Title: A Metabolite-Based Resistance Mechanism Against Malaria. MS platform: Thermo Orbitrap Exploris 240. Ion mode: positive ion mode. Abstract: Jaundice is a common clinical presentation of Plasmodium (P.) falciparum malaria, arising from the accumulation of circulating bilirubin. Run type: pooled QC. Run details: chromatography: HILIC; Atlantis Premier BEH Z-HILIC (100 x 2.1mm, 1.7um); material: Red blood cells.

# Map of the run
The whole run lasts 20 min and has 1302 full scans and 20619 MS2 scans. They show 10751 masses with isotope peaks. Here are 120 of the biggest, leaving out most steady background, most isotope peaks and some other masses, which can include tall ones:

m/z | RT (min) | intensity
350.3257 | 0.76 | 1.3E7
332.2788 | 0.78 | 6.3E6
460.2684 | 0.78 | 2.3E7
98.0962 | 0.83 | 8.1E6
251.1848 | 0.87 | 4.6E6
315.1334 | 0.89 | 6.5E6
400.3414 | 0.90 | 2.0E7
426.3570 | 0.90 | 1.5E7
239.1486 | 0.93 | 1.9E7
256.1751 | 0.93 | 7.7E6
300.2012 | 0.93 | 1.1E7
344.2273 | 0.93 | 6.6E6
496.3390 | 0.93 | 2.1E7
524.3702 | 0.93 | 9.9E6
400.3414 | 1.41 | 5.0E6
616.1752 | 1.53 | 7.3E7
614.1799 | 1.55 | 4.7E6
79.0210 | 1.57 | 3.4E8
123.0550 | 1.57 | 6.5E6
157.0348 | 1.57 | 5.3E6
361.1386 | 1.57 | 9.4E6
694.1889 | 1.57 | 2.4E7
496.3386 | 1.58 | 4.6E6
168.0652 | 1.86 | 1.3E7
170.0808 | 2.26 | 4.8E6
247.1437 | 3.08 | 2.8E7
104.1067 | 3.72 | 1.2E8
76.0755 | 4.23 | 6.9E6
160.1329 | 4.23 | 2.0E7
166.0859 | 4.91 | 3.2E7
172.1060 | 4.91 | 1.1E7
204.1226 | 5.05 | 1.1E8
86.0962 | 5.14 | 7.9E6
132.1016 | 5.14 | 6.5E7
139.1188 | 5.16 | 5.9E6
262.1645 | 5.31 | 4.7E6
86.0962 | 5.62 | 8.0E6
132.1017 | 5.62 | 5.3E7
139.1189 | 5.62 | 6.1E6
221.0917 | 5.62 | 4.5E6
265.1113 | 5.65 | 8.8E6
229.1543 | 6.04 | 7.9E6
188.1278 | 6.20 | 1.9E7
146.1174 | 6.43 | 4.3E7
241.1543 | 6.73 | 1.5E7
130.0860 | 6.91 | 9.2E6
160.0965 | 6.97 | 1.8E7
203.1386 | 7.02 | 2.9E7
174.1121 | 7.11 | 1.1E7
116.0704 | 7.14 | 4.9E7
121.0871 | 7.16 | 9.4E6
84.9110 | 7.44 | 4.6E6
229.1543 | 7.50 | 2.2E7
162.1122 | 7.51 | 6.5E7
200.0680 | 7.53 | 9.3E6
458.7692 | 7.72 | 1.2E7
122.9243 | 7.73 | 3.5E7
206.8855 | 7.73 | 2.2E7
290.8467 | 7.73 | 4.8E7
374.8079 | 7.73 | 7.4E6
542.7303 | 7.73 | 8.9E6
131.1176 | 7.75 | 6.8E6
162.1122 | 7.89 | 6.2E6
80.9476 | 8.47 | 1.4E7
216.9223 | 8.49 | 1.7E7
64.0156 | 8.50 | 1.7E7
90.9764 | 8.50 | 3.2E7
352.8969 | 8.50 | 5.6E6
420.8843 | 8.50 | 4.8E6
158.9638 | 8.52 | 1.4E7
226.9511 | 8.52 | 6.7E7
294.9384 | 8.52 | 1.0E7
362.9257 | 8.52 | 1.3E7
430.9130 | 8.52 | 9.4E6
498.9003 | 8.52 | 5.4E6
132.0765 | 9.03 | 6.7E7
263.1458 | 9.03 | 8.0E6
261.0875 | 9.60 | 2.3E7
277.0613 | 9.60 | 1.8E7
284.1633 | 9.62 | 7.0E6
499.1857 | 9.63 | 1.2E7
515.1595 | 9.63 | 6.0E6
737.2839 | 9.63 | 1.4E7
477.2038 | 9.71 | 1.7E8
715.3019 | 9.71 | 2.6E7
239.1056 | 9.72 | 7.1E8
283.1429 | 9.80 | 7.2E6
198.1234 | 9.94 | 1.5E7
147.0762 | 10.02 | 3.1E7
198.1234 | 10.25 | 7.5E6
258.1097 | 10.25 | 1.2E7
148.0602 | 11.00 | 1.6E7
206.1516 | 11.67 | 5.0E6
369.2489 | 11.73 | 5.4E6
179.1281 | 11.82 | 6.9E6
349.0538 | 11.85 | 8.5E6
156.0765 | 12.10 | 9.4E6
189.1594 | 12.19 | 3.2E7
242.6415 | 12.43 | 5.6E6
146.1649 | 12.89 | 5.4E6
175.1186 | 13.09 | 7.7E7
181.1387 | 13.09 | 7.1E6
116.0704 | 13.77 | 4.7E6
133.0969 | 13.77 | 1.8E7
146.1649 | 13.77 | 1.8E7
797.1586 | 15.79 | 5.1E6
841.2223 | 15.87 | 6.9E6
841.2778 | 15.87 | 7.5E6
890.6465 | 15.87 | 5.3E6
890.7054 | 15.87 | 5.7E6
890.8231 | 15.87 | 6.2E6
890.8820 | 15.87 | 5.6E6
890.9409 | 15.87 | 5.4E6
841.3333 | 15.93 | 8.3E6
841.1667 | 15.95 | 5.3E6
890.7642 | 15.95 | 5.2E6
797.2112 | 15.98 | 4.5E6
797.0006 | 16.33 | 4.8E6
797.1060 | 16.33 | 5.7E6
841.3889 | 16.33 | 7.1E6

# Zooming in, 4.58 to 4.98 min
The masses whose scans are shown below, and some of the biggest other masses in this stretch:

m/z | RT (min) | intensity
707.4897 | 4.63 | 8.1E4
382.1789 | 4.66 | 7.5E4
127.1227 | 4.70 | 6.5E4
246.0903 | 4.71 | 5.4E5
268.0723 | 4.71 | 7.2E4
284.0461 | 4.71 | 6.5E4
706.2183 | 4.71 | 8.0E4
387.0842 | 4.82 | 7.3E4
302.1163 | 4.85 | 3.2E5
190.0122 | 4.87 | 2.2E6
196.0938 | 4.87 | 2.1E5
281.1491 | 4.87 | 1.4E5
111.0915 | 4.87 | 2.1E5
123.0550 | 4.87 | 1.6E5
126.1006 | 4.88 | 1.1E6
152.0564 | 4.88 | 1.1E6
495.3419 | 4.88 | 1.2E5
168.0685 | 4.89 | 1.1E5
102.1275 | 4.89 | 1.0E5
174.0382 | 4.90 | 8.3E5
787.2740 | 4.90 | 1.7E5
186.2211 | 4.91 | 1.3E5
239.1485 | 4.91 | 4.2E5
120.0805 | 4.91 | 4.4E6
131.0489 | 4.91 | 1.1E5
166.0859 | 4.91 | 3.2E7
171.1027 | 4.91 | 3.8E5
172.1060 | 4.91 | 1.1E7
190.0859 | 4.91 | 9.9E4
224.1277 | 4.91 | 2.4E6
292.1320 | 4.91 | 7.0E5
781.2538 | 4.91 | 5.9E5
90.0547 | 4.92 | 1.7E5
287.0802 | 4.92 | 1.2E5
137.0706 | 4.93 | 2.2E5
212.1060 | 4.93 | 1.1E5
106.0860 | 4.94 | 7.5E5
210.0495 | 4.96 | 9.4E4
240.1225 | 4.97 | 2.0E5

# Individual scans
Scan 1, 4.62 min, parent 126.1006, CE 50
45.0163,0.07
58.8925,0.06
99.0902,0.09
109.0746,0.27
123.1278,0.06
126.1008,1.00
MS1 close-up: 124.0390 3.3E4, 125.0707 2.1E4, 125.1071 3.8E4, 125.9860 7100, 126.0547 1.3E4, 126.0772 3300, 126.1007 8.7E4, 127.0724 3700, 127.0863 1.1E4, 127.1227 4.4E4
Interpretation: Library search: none. No confident formula. Losses from the precursor: NH3 to 109.0746, HCN to 99.0902.

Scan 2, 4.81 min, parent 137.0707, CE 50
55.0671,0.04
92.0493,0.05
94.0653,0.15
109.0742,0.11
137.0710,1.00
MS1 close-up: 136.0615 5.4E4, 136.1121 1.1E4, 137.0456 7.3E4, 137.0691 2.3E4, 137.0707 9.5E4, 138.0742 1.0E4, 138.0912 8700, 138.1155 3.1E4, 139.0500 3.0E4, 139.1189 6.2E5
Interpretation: The ion is C7H9N2O+.
Peak assignments:
  92.0493 C6H6N+ (loss of CH3NO)
  94.0653 C6H8N+ (loss of HNCO)
  137.0710 C7H9N2O+ precursor

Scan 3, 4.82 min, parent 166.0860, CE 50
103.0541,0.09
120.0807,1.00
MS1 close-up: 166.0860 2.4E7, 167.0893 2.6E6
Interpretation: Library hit: Phenylalanine; C9H11NO2; [M+H]+; NC(Cc1ccccc1)C(=O)O. (Carboxylic acids and derivatives).
Peak assignments:
  103.0541 C8H7+ (loss of CH5NO2)
  120.0807 C8H10N+ (loss of CH2O2)

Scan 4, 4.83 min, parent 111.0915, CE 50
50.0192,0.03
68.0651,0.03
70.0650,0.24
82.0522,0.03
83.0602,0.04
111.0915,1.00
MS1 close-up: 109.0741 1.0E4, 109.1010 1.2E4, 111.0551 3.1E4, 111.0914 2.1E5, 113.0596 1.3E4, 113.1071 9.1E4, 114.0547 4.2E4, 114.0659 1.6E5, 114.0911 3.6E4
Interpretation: The ion is C6H11N2+.
Peak assignments:
  70.0650 C4H8N+ (loss of C2H3N)
  83.0602 C4H7N2+ (loss of C2H4)
  111.0915 C6H11N2+ precursor

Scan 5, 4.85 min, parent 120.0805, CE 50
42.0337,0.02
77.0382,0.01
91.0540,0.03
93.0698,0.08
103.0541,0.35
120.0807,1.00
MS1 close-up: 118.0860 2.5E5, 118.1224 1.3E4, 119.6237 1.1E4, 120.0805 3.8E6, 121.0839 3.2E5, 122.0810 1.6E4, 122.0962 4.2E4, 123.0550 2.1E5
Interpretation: Comes out with scan 3, which has this ion among its fragments, so it may be a piece broken off in the ion source. Without that clue: The ion is C8H10N+. Possibly formed in the source.
Peak assignments:
  42.0337 C2H4N+ (loss of C6H6)
  77.0382 C6H5+ (loss of C2H5N)
  91.0540 C7H7+ (loss of CH3N)
  93.0698 C7H9+ (loss of HCN)
  103.0541 C8H7+ (loss of NH3)
  120.0807 C8H10N+ precursor

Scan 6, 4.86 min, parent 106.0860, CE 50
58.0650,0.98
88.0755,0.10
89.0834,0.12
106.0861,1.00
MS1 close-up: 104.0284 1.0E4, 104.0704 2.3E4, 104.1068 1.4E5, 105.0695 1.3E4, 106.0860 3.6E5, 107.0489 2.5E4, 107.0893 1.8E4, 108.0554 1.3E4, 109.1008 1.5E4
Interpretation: Likely formula C4H11NO2 ([M+H]+, ion C4H12NO2+).
Peak assignments:
  58.0650 C3H8N+ (loss of CH4O2)
  88.0755 C4H10NO+ (loss of H2O)
  106.0861 C4H12NO2+ precursor
Candidates for C4H11NO2 [M+H]+, with the chance of each:
  2-hydroxy-N,N-dimethylethanamine oxide, C[N+](C)([O-])CCO (49%)
  something else (51%)

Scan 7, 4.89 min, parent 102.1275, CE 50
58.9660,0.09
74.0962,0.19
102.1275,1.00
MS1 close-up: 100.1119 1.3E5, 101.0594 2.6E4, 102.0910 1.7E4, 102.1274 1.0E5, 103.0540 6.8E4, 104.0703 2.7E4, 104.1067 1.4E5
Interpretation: Likely formula C6H15N ([M+H]+, ion C6H16N+). Likely class: Organonitrogen compounds. This scan alone may not settle the call.
Peak assignments:
  74.0962 C4H12N+ (loss of C2H4)
  102.1275 C6H16N+ precursor
Candidates for C6H15N [M+H]+, with the chance of each:
  Triethylamine, CCN(CC)CC (37%)
  hexylamine, CCCCCCN (25%)
  methanidyl(pentan-2-yl)azanium, [CH2-][NH2+]C(C)CCC (4%)
  something else (34%)

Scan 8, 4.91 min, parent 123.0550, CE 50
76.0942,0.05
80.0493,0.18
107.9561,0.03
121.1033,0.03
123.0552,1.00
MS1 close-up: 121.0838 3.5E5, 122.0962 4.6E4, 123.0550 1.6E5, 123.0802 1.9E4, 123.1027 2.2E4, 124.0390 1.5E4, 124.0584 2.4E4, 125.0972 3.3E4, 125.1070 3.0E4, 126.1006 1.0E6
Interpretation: Likely formula C6H6N2O ([M+H]+, ion C6H7N2O+).
Peak assignments:
  80.0493 C5H6N+ (loss of HNCO)
  123.0552 C6H7N2O+ precursor
Candidates for C6H6N2O [M+H]+, with the chance of each:
  Nicotinamide, NC(=O)c1cccnc1 (43%)
  Isonicotinamide, NC(=O)c1ccncc1 (11%)
  4H-pyrrolo[1,2-e][1,2,5]oxadiazine, C1=NOc2cccn2C1 (6%)
  something else (40%)

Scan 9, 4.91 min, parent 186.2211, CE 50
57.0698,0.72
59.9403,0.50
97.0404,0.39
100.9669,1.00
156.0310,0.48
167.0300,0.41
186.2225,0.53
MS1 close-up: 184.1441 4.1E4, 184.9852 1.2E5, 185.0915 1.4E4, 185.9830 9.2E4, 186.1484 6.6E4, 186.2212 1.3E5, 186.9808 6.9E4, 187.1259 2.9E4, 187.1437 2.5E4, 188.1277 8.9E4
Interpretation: The ion is C12H28N+. This scan alone may not settle the call. The spectrum may be mixed.

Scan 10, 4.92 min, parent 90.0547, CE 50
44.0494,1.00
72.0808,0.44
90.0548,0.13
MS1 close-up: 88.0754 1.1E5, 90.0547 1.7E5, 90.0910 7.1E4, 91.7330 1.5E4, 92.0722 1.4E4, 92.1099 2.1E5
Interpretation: [M+H]+ of C3H7NO2; best candidate, uncertain: Alanine, CC(N)C(=O)O. Likely class: Carboxylic acids and derivatives.
Peak assignments:
  44.0494 C2H6N+ (loss of CH2O2)
  90.0548 C3H8NO2+ precursor
Candidates for C3H7NO2 [M+H]+, with the chance of each:
  Alanine, CC(N)C(=O)O (51%)
  Sarcosine, CNCC(=O)O (13%)
  something else (36%)

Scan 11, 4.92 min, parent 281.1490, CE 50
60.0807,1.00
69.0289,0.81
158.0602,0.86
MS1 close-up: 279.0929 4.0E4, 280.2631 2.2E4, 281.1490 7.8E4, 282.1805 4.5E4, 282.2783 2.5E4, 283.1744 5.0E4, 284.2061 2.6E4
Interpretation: Tentative composition C14H21N2O4+. Another ion of the same compound would help confirm this.

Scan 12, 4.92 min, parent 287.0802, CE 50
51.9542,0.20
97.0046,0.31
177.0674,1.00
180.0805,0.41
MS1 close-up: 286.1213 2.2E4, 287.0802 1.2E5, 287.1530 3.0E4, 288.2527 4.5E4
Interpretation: [M+H]+ of C9H20O6P2; best candidate, uncertain: CCC1(COP(C)(=O)OC)COP(C)(=O)OC1. This scan alone may not settle the call.
Peak assignments:
  97.0046 CH6O3P+
  177.0674 C7H14O3P+
Candidates for C9H20O6P2 [M+H]+, with the chance of each:
  CCC1(COP(C)(=O)OC)COP(C)(=O)OC1 (51%)
  something else (49%)

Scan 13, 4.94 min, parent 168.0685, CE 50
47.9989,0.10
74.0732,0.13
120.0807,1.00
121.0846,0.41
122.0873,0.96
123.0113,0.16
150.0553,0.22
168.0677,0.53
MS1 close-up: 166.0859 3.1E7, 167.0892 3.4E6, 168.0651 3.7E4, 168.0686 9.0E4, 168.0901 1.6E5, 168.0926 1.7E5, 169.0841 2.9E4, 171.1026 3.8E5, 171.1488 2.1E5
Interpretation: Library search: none. No confident formula. The spectrum may be mixed.

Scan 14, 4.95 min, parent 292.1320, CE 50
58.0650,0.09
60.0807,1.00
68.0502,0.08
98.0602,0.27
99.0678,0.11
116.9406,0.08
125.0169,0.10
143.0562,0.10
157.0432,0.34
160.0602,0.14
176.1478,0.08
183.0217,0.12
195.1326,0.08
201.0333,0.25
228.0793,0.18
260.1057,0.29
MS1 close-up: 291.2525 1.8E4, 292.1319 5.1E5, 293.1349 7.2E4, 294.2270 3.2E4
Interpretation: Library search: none. Candidate ion formulas, none certain: C11H22N3O4S+ 0.43. Losses from the precursor: CH4O to 260.1057. Low-mass fragments fit 160.0602 C6H10NO4+, 98.0602 C5H8NO+, 60.0807 C3H10N+, 58.0650 C3H8N+.

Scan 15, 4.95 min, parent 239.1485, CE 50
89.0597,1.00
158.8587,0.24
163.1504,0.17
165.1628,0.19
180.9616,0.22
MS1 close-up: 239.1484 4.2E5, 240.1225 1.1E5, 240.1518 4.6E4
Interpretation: Likely formula C10H22O6 ([M+H]+, ion C10H23O6+).
Peak assignments:
  89.0597 C4H9O2+
Candidates for C10H22O6 [M+H]+, with the chance of each:
  pentaethylene glycol, OCCOCCOCCOCCOCCO (48%)
  something else (52%)

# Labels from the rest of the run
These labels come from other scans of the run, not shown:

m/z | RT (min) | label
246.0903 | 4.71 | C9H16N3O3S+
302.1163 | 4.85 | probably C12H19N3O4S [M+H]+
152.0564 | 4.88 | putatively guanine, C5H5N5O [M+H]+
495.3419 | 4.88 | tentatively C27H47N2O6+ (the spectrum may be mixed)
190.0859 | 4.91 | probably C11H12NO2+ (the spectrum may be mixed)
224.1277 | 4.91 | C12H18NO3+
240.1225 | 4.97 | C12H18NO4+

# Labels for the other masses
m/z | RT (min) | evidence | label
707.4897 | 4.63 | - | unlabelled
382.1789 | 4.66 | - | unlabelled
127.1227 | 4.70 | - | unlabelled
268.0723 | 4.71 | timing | probably [M+Na]+ of the molecule that gives 246.0903 (C9H15N3O3S)
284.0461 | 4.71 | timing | probably [M+K]+ of the molecule that gives 246.0903 (C9H15N3O3S)
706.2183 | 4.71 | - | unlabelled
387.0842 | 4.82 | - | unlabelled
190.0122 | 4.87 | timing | probably [M+K]+ of the molecule that gives 152.0564 (putatively guanine)
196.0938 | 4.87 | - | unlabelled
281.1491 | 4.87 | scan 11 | tentatively C14H21N2O4+
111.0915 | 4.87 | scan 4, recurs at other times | C6H11N2+ (perhaps background, or a peak's tail)
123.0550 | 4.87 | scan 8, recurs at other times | probably C6H6N2O [M+H]+ (perhaps background, or a peak's tail)
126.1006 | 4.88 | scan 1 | unlabelled
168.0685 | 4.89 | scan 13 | unlabelled
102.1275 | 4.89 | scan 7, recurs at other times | probably C6H15N [M+H]+ (perhaps background, or a peak's tail)
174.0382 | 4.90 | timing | probably [M+Na]+ of the molecule that gives 152.0564 (putatively guanine)
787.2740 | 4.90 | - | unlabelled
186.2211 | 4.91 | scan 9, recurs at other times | probably C12H28N+ (the spectrum may be mixed) (perhaps background, or a peak's tail)
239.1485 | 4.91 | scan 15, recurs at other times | probably C10H22O6 [M+H]+ (perhaps background, or a peak's tail)
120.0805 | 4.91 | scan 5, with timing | C8H10N+, probably an in-source fragment of the molecule that gives 166.0859 (putatively Phenylalanine)
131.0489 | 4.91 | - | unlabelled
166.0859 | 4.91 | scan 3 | putatively Phenylalanine, C9H11NO2 [M+H]+
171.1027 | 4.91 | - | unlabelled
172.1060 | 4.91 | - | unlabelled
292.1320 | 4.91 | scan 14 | unlabelled
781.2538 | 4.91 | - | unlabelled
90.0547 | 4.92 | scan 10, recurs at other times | tentatively Alanine, C3H7NO2 [M+H]+ (perhaps background, or a peak's tail)
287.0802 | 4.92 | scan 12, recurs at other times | tentatively CCC1(COP(C)(=O)OC)COP(C)(=O)OC1, C9H20O6P2 [M+H]+, usually a lab contaminant (perhaps background, or a peak's tail)
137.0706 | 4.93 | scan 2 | C7H9N2O+
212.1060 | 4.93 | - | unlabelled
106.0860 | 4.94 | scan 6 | probably C4H11NO2 [M+H]+
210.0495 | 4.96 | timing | probably [M+2Na-H]+ of the molecule that gives 166.0859 (putatively Phenylalanine)

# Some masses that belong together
- At 4.71 min, 3 masses probably come from one molecule, C9H15N3O3S: 246.0903 [M+H]+, 268.0723 [M+Na]+ and 284.0461 [M+K]+.
- At 4.88 min, 3 masses probably come from one molecule, putatively guanine (C5H5N5O): 152.0564 [M+H]+, 174.0382 [M+Na]+ and 190.0122 [M+K]+.
- At 4.91 min, 3 masses probably come from one molecule, putatively Phenylalanine (C9H11NO2): 166.0859 [M+H]+, 210.0495 [M+2Na-H]+ and 120.0805 fragment.